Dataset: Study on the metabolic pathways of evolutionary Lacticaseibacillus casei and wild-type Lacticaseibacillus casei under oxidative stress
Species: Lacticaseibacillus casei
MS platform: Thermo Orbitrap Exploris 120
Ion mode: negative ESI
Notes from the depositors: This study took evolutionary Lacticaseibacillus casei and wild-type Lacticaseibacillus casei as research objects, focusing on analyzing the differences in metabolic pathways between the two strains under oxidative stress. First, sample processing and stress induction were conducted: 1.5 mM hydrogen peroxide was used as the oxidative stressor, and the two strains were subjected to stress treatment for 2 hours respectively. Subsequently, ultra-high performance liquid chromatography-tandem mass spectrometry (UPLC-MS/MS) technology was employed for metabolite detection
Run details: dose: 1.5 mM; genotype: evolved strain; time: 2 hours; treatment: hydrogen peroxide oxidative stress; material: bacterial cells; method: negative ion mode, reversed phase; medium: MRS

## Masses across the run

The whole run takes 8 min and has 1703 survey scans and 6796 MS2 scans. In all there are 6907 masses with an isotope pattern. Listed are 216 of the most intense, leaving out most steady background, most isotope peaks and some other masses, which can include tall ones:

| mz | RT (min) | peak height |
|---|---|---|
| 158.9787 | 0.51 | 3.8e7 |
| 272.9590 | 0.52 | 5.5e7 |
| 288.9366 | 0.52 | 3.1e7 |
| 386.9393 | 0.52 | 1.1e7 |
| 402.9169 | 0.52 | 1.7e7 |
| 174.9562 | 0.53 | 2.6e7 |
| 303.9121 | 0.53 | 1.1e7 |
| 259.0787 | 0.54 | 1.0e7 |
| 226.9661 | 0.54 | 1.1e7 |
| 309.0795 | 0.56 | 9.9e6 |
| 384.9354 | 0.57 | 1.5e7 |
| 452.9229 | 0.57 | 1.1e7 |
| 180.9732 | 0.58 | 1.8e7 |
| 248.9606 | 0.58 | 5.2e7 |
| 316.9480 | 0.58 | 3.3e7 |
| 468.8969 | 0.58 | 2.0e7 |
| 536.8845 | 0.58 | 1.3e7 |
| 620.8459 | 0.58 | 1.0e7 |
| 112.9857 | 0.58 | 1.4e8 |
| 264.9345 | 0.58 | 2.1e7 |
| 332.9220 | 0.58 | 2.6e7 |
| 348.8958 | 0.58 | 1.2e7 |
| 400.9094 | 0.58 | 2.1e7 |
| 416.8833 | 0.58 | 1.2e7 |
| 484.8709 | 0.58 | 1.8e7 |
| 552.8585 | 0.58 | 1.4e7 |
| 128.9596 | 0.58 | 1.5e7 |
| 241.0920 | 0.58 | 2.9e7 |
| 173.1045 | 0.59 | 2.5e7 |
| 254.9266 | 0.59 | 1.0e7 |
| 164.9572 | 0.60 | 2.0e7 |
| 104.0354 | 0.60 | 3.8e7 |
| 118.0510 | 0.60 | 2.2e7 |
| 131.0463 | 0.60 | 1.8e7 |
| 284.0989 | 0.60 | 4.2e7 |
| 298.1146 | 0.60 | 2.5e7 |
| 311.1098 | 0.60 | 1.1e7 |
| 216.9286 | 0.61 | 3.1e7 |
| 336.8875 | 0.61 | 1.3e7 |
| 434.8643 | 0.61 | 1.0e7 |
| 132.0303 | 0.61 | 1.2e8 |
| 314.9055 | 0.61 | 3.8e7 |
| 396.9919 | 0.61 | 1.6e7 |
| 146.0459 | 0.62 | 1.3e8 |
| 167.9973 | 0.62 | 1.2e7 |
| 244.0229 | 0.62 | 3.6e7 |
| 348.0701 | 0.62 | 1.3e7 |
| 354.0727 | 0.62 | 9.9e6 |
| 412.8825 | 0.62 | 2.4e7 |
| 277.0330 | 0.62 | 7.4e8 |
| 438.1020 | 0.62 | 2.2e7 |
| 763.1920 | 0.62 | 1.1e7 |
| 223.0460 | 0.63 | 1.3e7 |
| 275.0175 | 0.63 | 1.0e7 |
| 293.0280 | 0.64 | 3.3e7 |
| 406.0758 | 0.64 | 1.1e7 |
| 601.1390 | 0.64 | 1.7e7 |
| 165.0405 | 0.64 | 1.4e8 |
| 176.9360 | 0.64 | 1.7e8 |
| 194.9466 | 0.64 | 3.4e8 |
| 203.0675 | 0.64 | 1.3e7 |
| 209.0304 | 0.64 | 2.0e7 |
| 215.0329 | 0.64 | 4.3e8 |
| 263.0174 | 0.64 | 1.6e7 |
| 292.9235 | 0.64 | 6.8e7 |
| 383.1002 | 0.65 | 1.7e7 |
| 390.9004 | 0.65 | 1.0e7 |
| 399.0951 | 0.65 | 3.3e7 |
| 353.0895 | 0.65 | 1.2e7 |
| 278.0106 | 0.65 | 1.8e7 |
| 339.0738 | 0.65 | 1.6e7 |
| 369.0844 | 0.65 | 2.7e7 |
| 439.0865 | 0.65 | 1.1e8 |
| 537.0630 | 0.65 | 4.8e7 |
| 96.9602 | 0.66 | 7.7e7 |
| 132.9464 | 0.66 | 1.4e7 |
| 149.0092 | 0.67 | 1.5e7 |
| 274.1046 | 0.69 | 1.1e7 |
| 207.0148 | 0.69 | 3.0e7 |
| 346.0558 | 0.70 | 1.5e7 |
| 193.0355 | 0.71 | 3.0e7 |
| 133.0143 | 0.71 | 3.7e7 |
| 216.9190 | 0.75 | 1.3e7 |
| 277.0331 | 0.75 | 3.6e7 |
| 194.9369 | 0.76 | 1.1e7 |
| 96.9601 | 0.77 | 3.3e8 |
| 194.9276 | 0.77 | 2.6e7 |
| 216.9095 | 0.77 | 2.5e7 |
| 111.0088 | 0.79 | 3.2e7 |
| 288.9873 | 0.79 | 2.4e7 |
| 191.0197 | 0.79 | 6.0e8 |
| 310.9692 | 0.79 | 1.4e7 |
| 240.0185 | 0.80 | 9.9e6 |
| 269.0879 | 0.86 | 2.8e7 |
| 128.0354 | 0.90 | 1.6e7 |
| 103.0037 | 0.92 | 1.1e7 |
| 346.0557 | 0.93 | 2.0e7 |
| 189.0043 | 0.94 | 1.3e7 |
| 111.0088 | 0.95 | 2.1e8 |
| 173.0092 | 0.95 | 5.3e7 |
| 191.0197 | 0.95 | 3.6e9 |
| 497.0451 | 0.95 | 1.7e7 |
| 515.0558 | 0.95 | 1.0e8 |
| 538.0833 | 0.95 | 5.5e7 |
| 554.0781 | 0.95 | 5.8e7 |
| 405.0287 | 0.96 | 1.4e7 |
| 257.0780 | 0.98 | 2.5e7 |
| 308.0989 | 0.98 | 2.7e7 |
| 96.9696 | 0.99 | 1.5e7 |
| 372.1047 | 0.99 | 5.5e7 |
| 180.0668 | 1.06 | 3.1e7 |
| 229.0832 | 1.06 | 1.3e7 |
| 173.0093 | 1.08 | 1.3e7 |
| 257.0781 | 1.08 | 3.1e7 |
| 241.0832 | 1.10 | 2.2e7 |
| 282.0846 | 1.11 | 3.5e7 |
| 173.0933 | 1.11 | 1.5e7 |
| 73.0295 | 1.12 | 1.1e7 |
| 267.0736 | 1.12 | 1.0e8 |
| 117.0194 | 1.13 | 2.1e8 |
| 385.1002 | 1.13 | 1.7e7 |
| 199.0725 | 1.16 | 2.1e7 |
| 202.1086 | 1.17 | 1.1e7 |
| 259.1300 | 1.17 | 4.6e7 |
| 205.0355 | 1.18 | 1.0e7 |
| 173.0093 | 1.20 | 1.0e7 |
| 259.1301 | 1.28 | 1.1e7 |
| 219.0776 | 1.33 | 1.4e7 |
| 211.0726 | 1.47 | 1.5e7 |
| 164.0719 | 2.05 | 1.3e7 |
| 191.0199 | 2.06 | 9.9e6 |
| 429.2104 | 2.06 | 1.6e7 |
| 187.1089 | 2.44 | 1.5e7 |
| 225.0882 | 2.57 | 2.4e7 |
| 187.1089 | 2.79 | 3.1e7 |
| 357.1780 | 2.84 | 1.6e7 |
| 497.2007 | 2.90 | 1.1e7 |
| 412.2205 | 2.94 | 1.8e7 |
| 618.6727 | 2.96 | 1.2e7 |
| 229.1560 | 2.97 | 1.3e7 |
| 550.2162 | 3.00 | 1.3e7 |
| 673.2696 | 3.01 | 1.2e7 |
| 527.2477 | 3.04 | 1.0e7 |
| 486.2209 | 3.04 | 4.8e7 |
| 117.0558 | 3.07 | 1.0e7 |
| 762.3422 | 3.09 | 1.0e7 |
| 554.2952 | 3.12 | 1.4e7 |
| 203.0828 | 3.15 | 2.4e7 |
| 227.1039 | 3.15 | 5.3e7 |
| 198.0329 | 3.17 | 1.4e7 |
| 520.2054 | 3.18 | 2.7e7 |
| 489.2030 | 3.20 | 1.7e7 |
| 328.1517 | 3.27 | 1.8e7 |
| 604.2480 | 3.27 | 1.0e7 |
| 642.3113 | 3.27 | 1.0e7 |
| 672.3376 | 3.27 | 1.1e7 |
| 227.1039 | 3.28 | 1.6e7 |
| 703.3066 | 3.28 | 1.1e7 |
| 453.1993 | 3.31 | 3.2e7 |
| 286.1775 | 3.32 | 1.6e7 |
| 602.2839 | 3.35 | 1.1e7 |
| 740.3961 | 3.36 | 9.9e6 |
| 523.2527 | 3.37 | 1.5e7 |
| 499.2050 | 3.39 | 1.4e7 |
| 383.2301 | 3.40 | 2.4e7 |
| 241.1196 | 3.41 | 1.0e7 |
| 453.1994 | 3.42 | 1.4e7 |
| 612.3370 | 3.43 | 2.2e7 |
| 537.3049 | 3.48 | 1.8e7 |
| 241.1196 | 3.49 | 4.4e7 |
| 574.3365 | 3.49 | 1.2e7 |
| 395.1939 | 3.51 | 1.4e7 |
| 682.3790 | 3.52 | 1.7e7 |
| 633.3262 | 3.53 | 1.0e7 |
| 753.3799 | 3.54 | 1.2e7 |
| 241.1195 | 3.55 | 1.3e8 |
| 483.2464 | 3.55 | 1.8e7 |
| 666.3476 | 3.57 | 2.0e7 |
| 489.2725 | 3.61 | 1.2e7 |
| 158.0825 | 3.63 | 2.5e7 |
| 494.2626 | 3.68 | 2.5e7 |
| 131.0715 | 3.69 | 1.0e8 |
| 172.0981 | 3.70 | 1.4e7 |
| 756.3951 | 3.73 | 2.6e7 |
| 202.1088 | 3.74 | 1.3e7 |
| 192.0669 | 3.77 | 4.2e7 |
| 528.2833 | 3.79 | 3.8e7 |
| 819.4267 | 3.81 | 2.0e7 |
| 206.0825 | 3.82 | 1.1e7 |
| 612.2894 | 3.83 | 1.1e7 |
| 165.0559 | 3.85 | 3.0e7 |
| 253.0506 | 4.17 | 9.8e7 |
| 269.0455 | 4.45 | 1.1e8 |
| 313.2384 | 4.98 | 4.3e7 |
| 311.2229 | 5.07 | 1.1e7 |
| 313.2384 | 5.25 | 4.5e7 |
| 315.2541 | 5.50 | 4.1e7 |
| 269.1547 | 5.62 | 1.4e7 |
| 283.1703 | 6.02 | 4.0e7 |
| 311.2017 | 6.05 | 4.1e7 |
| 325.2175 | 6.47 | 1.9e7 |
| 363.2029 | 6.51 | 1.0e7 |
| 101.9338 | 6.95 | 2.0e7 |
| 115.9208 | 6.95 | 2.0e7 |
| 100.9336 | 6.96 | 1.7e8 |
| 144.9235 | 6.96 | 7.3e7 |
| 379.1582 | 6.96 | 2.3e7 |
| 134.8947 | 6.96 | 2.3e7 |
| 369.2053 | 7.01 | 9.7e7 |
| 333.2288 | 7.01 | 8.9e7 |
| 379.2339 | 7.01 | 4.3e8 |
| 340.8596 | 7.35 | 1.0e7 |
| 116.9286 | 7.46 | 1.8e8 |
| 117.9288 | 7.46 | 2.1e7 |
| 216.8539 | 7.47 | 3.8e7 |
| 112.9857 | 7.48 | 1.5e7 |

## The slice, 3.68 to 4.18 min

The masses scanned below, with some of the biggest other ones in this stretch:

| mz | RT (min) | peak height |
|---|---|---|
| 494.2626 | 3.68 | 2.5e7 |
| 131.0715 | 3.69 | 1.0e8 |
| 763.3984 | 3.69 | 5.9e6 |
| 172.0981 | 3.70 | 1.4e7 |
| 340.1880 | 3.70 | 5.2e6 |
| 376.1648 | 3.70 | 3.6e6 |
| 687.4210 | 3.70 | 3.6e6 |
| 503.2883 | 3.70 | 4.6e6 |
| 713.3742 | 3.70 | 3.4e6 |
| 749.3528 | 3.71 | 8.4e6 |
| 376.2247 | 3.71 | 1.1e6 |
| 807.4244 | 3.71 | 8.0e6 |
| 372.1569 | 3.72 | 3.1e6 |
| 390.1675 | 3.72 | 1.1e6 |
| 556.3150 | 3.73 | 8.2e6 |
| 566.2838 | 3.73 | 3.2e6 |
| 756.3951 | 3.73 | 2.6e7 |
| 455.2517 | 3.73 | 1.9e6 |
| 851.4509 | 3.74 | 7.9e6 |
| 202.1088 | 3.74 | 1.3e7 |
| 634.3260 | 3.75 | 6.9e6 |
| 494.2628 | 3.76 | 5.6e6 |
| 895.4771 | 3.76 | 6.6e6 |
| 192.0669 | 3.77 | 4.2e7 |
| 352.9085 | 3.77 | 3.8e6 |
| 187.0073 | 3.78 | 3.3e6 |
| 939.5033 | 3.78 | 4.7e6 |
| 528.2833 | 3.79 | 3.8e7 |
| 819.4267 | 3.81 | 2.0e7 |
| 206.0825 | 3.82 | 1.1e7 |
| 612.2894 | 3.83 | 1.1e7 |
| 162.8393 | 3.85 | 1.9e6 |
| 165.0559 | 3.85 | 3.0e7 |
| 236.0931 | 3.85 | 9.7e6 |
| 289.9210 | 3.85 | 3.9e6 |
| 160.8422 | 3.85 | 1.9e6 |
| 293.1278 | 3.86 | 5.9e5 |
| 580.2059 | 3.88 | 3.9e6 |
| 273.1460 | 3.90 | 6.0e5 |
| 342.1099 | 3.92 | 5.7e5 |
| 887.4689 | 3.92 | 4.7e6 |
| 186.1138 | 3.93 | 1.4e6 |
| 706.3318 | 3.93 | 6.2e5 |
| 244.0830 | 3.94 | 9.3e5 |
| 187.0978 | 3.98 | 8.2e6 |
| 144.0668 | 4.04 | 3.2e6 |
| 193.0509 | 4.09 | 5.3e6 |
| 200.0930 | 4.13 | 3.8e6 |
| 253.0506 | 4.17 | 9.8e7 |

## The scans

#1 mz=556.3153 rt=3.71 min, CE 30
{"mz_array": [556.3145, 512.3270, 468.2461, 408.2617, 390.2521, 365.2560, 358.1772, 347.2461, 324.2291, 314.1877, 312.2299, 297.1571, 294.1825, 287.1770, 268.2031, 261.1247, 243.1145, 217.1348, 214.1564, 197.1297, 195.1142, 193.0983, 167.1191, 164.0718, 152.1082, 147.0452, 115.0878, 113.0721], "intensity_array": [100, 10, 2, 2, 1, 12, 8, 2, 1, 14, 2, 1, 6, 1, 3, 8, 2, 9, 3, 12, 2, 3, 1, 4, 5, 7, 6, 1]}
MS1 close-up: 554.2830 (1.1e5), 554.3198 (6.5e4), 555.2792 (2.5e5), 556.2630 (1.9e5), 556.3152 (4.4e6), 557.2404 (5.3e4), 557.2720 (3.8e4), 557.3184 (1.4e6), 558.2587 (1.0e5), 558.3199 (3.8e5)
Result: Likely CC(C)C(N)C(=O)NC(C(=O)N1CCCC1C(=O)N1CCCC1C(=O)NC(Cc1ccccc1)C(=O)O)C(C)C or a close isomer (C29H43N5O6, [M-H]-).
Peak assignments: 113.0721 = C5H9N2O-; 115.0878 = C5H11N2O-; 147.0452 = C9H7O2-; 152.1082 = C9H14NO-; 164.0718 = C9H10NO2-; 167.1191 = C9H15N2O-; 193.0983 = C10H13N2O2-; 195.1142 = C10H15N2O2-; 197.1297 = C10H17N2O2-; 214.1564 = C10H20N3O2-; 217.1348 = C13H17N2O-; 243.1145 = C14H15N2O2-; 261.1247 = C14H17N2O3-; 268.2031 = C14H26N3O2-; 287.1770 = C17H23N2O2-; 294.1825 = C15H24N3O3-; 297.1571 = C13H21N4O4-; 312.2299 = C16H30N3O3-; 314.1877 = C18H24N3O2-; 324.2291 = C17H30N3O3-; 347.2461 = C19H31N4O2-; 358.1772 = C19H24N3O4- (C10H18N2O2 lost); 365.2560 = C19H33N4O3- (C10H9NO3 lost); 390.2521 = C20H32N5O3- (C9H10O3 lost); 408.2617 = C20H34N5O4- (C9H8O2 lost); 556.3145 = C29H42N5O6- (precursor)

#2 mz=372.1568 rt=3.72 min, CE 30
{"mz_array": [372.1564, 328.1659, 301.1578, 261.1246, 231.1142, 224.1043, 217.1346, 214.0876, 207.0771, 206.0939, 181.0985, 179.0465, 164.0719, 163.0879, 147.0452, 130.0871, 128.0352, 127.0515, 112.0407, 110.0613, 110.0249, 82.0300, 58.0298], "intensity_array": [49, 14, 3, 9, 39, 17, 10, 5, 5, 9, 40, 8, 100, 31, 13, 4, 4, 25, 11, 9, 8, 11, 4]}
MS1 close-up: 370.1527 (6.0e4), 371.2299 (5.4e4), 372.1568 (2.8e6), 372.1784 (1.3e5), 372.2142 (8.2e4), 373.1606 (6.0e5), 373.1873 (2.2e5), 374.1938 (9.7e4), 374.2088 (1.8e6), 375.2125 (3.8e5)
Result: Ion formula C19H22N3O5-; adduct and structure open.
Peak assignments: 58.0298 = C2H4NO-; 82.0300 = C4H4NO-; 110.0249 = C5H4NO2-; 110.0613 = C6H8NO-; 112.0407 = C5H6NO2-; 127.0515 = C5H7N2O2-; 147.0452 = C9H7O2-; 163.0879 = C9H11N2O-; 164.0719 = C9H10NO2-; 179.0465 = C8H7N2O3- (C11H15NO2 lost); 181.0985 = C9H13N2O2- (C10H9NO3 lost); 206.0939 = C10H12N3O2- (C9H10O3 lost); 207.0771 = C10H11N2O3- (C9H11NO2 lost); 214.0876 = C13H12NO2- (C6H10N2O3 lost); 217.1346 = C13H17N2O- (C6H5NO4 lost); 224.1043 = C10H14N3O3- (C9H8O2 lost); 231.1142 = C13H15N2O2- (C6H7NO3 lost); 261.1246 = C14H17N2O3- (C5H5NO2 lost); 328.1659 = C18H22N3O3- (CO2 lost); 372.1564 = C19H22N3O5- (precursor)

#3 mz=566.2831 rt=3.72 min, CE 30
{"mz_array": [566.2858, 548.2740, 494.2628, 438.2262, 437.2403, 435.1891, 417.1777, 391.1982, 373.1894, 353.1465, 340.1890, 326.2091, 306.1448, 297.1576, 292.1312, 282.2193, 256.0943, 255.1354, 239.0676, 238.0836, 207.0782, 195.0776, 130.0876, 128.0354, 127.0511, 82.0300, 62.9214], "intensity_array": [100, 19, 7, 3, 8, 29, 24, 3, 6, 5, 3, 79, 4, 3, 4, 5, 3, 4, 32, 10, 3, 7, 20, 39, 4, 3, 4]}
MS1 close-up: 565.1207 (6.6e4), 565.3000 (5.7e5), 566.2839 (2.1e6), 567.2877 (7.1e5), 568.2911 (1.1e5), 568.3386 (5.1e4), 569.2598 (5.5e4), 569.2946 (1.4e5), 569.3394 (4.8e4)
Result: Likely formula C26H41N5O9 ([M-H]-, ion C26H40N5O9-). Class: Polypeptides.
Peak assignments: 127.0511 = C5H7N2O2-; 128.0354 = C5H6NO3-; 130.0876 = C6H12NO2-; 195.0776 = C9H11N2O3-; 238.0836 = C10H12N3O4-; 239.0676 = C10H11N2O5-; 255.1354 = C12H19N2O4-; 256.0943 = C10H14N3O5-; 282.2193 = C15H28N3O2-; 292.1312 = C14H18N3O4-; 326.2091 = C16H28N3O4-; 353.1465 = C15H21N4O6-; 417.1777 = C20H25N4O6- (C6H15NO3 lost); 435.1891 = C20H27N4O7- (C6H13NO2 lost); 437.2403 = C21H33N4O6- (C5H7NO3 lost); 494.2628 = C23H36N5O7- (C3H4O2 lost); 548.2740 = C26H38N5O8- (H2O lost); 566.2858 = C26H40N5O9- (precursor)

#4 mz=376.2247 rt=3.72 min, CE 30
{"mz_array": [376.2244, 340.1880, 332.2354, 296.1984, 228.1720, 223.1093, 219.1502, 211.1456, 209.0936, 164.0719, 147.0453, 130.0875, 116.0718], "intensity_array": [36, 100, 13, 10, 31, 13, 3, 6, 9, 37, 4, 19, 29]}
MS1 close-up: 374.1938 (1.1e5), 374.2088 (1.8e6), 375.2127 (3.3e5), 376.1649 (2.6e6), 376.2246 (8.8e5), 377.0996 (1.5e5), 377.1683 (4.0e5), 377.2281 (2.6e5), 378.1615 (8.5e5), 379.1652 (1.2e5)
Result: Ion formula C20H30N3O4-; adduct and structure open. Class: Polypeptides. The spectrum may be mixed.
Peak assignments: 116.0718 = C5H10NO2-; 130.0875 = C6H12NO2-; 147.0453 = C9H7O2-; 164.0719 = C9H10NO2-; 209.0936 = C10H13N2O3- (C10H17NO lost); 211.1456 = C11H19N2O2- (C9H11NO2 lost); 223.1093 = C11H15N2O3- (C9H15NO lost); 228.1720 = C11H22N3O2- (C9H8O2 lost); 296.1984 = C15H26N3O3- (C5H4O lost); 332.2354 = C19H30N3O2- (CO2 lost); 376.2244 = C20H30N3O4- (precursor)

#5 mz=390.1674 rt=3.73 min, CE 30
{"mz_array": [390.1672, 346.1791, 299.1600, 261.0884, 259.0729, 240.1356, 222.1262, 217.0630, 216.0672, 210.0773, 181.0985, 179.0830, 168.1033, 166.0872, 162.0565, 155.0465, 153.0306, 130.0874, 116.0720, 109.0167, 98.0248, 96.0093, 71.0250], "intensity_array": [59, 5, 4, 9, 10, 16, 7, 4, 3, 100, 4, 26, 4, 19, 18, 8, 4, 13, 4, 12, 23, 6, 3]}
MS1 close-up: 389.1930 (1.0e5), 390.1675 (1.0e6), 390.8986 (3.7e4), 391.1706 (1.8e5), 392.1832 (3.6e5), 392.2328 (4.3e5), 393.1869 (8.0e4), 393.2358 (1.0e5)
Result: Best ion formula, uncertain: C19H24N3O6-.
Peak assignments: 96.0093 = C4H2NO2-; 98.0248 = C4H4NO2-; 109.0167 = C5H3NO2-•; 116.0720 = C5H10NO2-; 130.0874 = C6H12NO2-; 153.0306 = C6H5N2O3-; 155.0465 = C6H7N2O3-; 162.0565 = C9H8NO2-; 166.0872 = C9H12NO2-; 179.0830 = C9H11N2O2-; 181.0985 = C9H13N2O2-; 210.0773 = C10H12NO4- (C9H12N2O2 lost); 240.1356 = C11H18N3O3- (C8H6O3 lost); 259.0729 = C13H11N2O4- (C6H13NO2 lost); 261.0884 = C13H13N2O4- (C6H11NO2 lost); 390.1672 = C19H24N3O6- (precursor)

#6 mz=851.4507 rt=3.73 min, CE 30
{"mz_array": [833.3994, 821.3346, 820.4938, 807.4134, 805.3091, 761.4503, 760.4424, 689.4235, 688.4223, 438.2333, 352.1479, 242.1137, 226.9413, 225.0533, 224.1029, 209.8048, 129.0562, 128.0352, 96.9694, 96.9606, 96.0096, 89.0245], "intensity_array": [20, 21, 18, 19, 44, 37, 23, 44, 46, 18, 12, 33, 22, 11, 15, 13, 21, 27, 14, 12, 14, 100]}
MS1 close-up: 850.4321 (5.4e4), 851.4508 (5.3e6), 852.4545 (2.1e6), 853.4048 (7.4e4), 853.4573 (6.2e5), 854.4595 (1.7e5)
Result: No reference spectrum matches. Formula: undetermined. By mass alone: 129.0562 C6H9O3-, 128.0352 C5H6NO3-, 96.0096 C4H2NO2-, 89.0245 C3H5O3-. Commonly read as 89.0245 (lactate), though other structures fit.

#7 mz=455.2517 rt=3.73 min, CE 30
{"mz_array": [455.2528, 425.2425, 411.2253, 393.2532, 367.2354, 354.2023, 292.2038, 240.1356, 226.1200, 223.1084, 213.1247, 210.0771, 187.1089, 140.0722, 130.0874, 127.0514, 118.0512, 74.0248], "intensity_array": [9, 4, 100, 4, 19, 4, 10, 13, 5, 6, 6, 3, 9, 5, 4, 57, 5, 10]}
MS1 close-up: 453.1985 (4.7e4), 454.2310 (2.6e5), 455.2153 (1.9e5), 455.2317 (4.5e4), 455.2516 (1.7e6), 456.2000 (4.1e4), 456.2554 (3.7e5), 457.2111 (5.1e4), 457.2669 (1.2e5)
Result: Likely formula C21H36N4O7 ([M-H]-, ion C21H35N4O7-). Class: Polypeptides.
Peak assignments: 74.0248 = C2H4NO2-; 118.0512 = C4H8NO3-; 127.0514 = C5H7N2O2-; 140.0722 = C7H10NO2-; 187.1089 = C8H15N2O3-; 213.1247 = C10H17N2O3-; 223.1084 = C11H15N2O3-; 226.1200 = C10H16N3O3-; 240.1356 = C11H18N3O3-; 292.2038 = C16H26N3O2- (C5H9NO5 lost); 367.2354 = C18H31N4O4- (C3H4O3 lost); 411.2253 = C19H31N4O6- (C2H4O lost); 455.2528 = C21H35N4O7- (precursor)

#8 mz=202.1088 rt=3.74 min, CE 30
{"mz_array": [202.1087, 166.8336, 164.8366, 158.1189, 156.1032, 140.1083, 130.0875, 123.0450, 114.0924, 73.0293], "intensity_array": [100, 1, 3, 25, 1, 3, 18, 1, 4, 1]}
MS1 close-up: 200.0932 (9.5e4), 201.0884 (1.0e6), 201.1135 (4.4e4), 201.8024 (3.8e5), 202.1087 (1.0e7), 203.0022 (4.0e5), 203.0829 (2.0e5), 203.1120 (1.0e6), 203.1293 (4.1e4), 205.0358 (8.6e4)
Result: Likely formula C9H17NO4 ([M-H]-, ion C9H16NO4-). Class: Carboxylic acids and derivatives.
Peak assignments: 73.0293 = C3H5O2- (C6H11NO2 lost); 114.0924 = C6H12NO- (C3H4O3 lost); 123.0450 = C7H7O2-; 130.0875 = C6H12NO2- (C3H4O2 lost); 140.1083 = C8H14NO- (CH2O3 lost); 158.1189 = C8H16NO2- (CO2 lost); 202.1087 = C9H16NO4- (precursor)
Candidates for C9H17NO4 [M-H]-, with the chance of each: N-Lactoyl-leucine (N-Lac-Leu), CC(C)CC(NC(=O)C(C)O)C(=O)O 24%; N-Lactoyl-isoleucine (N-Lac-Ile), CCC(C)C(NC(=O)C(C)O)C(=O)O (in silico) 4%; other 72%

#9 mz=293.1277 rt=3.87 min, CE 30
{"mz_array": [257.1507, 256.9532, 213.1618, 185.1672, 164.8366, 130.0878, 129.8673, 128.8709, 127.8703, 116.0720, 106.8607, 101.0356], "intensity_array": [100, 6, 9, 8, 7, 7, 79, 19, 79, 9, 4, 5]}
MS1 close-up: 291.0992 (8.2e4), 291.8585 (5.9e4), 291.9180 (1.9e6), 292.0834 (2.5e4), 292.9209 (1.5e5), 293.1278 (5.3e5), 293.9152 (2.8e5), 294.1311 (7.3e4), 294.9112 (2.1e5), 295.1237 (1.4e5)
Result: Ion formula C12H22ClN2O4-; adduct and structure open. Another ion of the same compound would help confirm this. Much of the strong signal is not assigned to this ion.

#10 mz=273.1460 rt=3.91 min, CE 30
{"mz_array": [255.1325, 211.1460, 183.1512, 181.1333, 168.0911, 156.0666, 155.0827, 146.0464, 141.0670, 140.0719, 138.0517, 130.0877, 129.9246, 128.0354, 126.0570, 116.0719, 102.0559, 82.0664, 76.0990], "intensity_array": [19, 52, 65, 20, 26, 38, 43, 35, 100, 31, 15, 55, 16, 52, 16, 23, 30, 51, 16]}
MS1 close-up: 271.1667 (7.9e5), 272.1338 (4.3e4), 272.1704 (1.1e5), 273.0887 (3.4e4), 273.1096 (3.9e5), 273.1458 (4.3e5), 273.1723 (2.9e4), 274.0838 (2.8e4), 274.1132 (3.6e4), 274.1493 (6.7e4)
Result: Likely formula C12H22N2O5 ([M-H]-, ion C12H21N2O5-). Class: Carboxylic acids and derivatives.
Peak assignments: 82.0664 = C5H8N- (C7H13NO5 lost); 102.0559 = C4H8NO2- (C8H13NO3 lost); 116.0719 = C5H10NO2- (C7H11NO3 lost); 126.0570 = C6H8NO2- (C6H13NO3 lost); 128.0354 = C5H6NO3- (C7H15NO2 lost); 130.0877 = C6H12NO2- (C6H9NO3 lost); 140.0719 = C7H10NO2- (C5H11NO3 lost); 141.0670 = C6H9N2O2- (C6H12O3 lost); 146.0464 = C5H8NO4- (C7H13NO lost); 155.0827 = C7H11N2O2- (C5H10O3 lost); 156.0666 = C7H10NO3- (C5H11NO2 lost); 168.0911 = C8H12N2O2-•; 183.1512 = C10H19N2O- (C2H2O4 lost); 211.1460 = C11H19N2O2- (CH2O3 lost)

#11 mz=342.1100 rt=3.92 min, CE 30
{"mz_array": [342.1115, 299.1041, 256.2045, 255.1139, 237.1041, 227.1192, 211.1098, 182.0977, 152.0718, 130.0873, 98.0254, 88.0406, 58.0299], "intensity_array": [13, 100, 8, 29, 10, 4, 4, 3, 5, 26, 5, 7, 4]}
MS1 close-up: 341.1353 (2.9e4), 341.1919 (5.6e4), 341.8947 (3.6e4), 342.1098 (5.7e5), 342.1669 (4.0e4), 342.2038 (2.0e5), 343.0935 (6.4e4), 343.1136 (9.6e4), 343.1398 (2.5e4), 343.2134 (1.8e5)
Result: Likely formula C17H17N3O5 ([M-H]-, ion C17H16N3O5-).
Peak assignments: 58.0299 = C2H4NO-; 88.0406 = C3H6NO2-; 98.0254 = C4H4NO2-; 152.0718 = C8H10NO2- (C9H6N2O3 lost); 227.1192 = C14H15N2O- (C3HNO4 lost); 237.1041 = C15H13N2O- (C2H3NO4 lost); 255.1139 = C15H15N2O2- (C2HNO3 lost); 299.1041 = C16H15N2O4- (HNCO lost); 342.1115 = C17H16N3O5- (precursor)

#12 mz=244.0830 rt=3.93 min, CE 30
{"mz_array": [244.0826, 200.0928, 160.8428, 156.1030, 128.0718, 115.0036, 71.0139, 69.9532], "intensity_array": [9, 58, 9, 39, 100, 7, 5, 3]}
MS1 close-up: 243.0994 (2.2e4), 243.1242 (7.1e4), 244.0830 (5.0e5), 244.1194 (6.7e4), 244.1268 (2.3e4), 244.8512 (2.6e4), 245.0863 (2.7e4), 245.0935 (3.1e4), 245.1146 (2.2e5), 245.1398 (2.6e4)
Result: Likely formula C10H15NO6 ([M-H]-, ion C10H14NO6-).
Peak assignments: 71.0139 = C3H3O2- (C7H11NO4 lost); 115.0036 = C4H3O4- (C6H11NO2 lost); 128.0718 = C6H10NO2- (C4H4O4 lost); 156.1030 = C8H14NO2- (C2O4 lost); 200.0928 = C9H14NO4- (CO2 lost); 244.0826 = C10H14NO6- (precursor)
Candidates for C10H15NO6 [M-H]-, with the chance of each: O=C(O)CC(C(=O)O)N1CCCCC1C(=O)O (in silico) 17%; other 83%

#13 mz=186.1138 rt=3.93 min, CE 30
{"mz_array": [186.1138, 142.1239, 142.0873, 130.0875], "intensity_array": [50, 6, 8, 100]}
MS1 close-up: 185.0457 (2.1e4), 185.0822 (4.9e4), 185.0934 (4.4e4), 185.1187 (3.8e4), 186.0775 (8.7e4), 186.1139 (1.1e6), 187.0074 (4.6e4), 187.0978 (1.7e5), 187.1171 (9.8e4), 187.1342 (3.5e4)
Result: Likely formula C9H17NO3 ([M-H]-, ion C9H16NO3-). Class: Carboxylic acids and derivatives.
Peak assignments: 130.0875 = C6H12NO2- (C3H4O lost); 142.0873 = C7H12NO2- (C2H4O lost); 142.1239 = C8H16NO- (CO2 lost); 186.1138 = C9H16NO3- (precursor)

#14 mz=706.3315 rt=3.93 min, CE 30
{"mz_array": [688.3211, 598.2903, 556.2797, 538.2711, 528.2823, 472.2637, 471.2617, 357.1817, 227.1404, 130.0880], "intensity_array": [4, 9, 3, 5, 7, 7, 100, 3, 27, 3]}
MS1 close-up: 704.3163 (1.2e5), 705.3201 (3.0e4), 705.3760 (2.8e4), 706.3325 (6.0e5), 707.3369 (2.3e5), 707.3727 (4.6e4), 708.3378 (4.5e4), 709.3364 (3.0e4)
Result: Best formula C34H48ClF2N7O5 as [M-H]-; not identified further.
Peak assignments: 598.2903 = C30H41ClN7O4- (C4H6F2O lost)

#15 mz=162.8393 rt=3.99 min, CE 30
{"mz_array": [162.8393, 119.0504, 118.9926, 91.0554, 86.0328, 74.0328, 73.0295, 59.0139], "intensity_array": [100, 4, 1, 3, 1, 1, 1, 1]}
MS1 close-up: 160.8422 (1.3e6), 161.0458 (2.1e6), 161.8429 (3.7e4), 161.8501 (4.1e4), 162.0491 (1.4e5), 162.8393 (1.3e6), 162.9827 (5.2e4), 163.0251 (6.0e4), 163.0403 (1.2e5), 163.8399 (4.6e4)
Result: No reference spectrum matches. Formula: undetermined.

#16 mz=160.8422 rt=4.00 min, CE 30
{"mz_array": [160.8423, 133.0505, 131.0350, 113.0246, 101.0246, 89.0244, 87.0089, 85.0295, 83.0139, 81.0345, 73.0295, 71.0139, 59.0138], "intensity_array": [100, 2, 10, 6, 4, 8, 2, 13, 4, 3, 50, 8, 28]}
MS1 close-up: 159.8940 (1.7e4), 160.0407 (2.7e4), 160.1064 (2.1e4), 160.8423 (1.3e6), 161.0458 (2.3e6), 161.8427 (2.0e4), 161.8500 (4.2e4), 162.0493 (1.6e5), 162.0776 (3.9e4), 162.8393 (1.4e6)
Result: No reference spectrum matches. Formula: undetermined. The spectrum may be mixed.

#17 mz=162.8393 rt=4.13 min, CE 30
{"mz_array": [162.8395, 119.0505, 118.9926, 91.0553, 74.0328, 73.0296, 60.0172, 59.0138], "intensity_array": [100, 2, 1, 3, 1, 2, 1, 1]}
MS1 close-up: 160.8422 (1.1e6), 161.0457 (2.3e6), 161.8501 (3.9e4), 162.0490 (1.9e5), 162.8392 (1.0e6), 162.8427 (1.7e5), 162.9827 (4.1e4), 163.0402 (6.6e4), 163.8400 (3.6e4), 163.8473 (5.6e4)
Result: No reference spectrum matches. Formula: undetermined.

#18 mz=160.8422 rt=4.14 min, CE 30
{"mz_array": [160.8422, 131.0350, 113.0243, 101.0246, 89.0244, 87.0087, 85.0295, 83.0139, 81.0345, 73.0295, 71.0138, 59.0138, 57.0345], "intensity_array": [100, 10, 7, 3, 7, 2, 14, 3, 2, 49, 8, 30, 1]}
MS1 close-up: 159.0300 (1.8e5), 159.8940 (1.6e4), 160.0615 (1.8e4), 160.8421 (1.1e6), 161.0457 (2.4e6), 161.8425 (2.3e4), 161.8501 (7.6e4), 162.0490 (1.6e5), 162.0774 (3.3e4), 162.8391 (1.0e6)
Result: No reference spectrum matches. Formula: undetermined. The spectrum may be mixed.

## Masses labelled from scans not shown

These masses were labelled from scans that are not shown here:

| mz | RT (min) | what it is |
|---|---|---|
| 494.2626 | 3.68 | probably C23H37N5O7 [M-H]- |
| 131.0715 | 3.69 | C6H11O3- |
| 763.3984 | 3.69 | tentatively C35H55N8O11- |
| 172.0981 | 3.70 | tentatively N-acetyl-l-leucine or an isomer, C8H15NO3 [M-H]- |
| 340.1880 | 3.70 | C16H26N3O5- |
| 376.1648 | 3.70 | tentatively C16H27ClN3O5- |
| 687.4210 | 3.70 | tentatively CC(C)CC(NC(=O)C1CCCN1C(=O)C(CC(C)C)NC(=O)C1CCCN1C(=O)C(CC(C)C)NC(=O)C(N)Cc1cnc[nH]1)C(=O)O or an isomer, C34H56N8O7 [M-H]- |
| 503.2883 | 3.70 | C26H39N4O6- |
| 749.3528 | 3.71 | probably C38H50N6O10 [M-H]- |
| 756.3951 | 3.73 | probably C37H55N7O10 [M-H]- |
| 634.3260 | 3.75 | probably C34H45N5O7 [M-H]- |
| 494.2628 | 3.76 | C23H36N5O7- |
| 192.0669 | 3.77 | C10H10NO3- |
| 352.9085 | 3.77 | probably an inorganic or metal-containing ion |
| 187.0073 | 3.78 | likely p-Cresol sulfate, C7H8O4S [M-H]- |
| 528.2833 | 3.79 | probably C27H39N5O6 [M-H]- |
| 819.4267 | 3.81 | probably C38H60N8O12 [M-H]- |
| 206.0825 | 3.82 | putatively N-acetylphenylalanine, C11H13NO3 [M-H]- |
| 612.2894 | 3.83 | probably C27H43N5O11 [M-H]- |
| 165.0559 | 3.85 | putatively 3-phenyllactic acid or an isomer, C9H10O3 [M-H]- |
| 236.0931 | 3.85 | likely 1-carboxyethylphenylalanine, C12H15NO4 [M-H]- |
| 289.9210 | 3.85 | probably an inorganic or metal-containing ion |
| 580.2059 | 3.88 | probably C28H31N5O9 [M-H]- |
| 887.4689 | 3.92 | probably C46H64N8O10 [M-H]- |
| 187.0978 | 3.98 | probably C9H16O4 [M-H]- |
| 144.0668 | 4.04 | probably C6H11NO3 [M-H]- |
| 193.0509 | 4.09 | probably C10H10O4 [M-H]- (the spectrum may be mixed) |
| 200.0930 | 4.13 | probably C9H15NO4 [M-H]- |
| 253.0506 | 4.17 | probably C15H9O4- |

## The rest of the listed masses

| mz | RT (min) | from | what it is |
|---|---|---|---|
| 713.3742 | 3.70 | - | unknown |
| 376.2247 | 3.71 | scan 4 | C20H30N3O4- (the spectrum may be mixed) |
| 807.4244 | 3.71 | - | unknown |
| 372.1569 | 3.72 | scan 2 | C19H22N3O5- |
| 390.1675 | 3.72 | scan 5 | tentatively C19H24N3O6- |
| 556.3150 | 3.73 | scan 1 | likely CC(C)C(N)C(=O)NC(C(=O)N1CCCC1C(=O)N1CCCC1C(=O)NC(Cc1ccccc1)C(=O)O)C(C)C or an isomer, C29H43N5O6 [M-H]- |
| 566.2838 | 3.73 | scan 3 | probably C26H41N5O9 [M-H]- |
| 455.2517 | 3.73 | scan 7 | probably C21H36N4O7 [M-H]- |
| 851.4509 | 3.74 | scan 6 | unknown |
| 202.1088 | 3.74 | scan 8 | probably C9H17NO4 [M-H]- |
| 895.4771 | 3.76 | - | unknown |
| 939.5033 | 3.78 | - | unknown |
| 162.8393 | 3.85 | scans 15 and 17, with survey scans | probably an isotope peak of 160.8422 |
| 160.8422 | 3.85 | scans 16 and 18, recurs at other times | unknown (perhaps background, or a peak's tail) |
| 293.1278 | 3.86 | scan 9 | probably C12H22ClN2O4- (the spectrum may be mixed) |
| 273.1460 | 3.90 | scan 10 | probably C12H22N2O5 [M-H]- |
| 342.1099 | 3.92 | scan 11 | probably C17H17N3O5 [M-H]- |
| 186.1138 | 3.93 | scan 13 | probably C9H17NO3 [M-H]- |
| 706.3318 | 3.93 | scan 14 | probably C34H48ClF2N7O5 [M-H]- |
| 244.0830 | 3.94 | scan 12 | probably C10H15NO6 [M-H]- |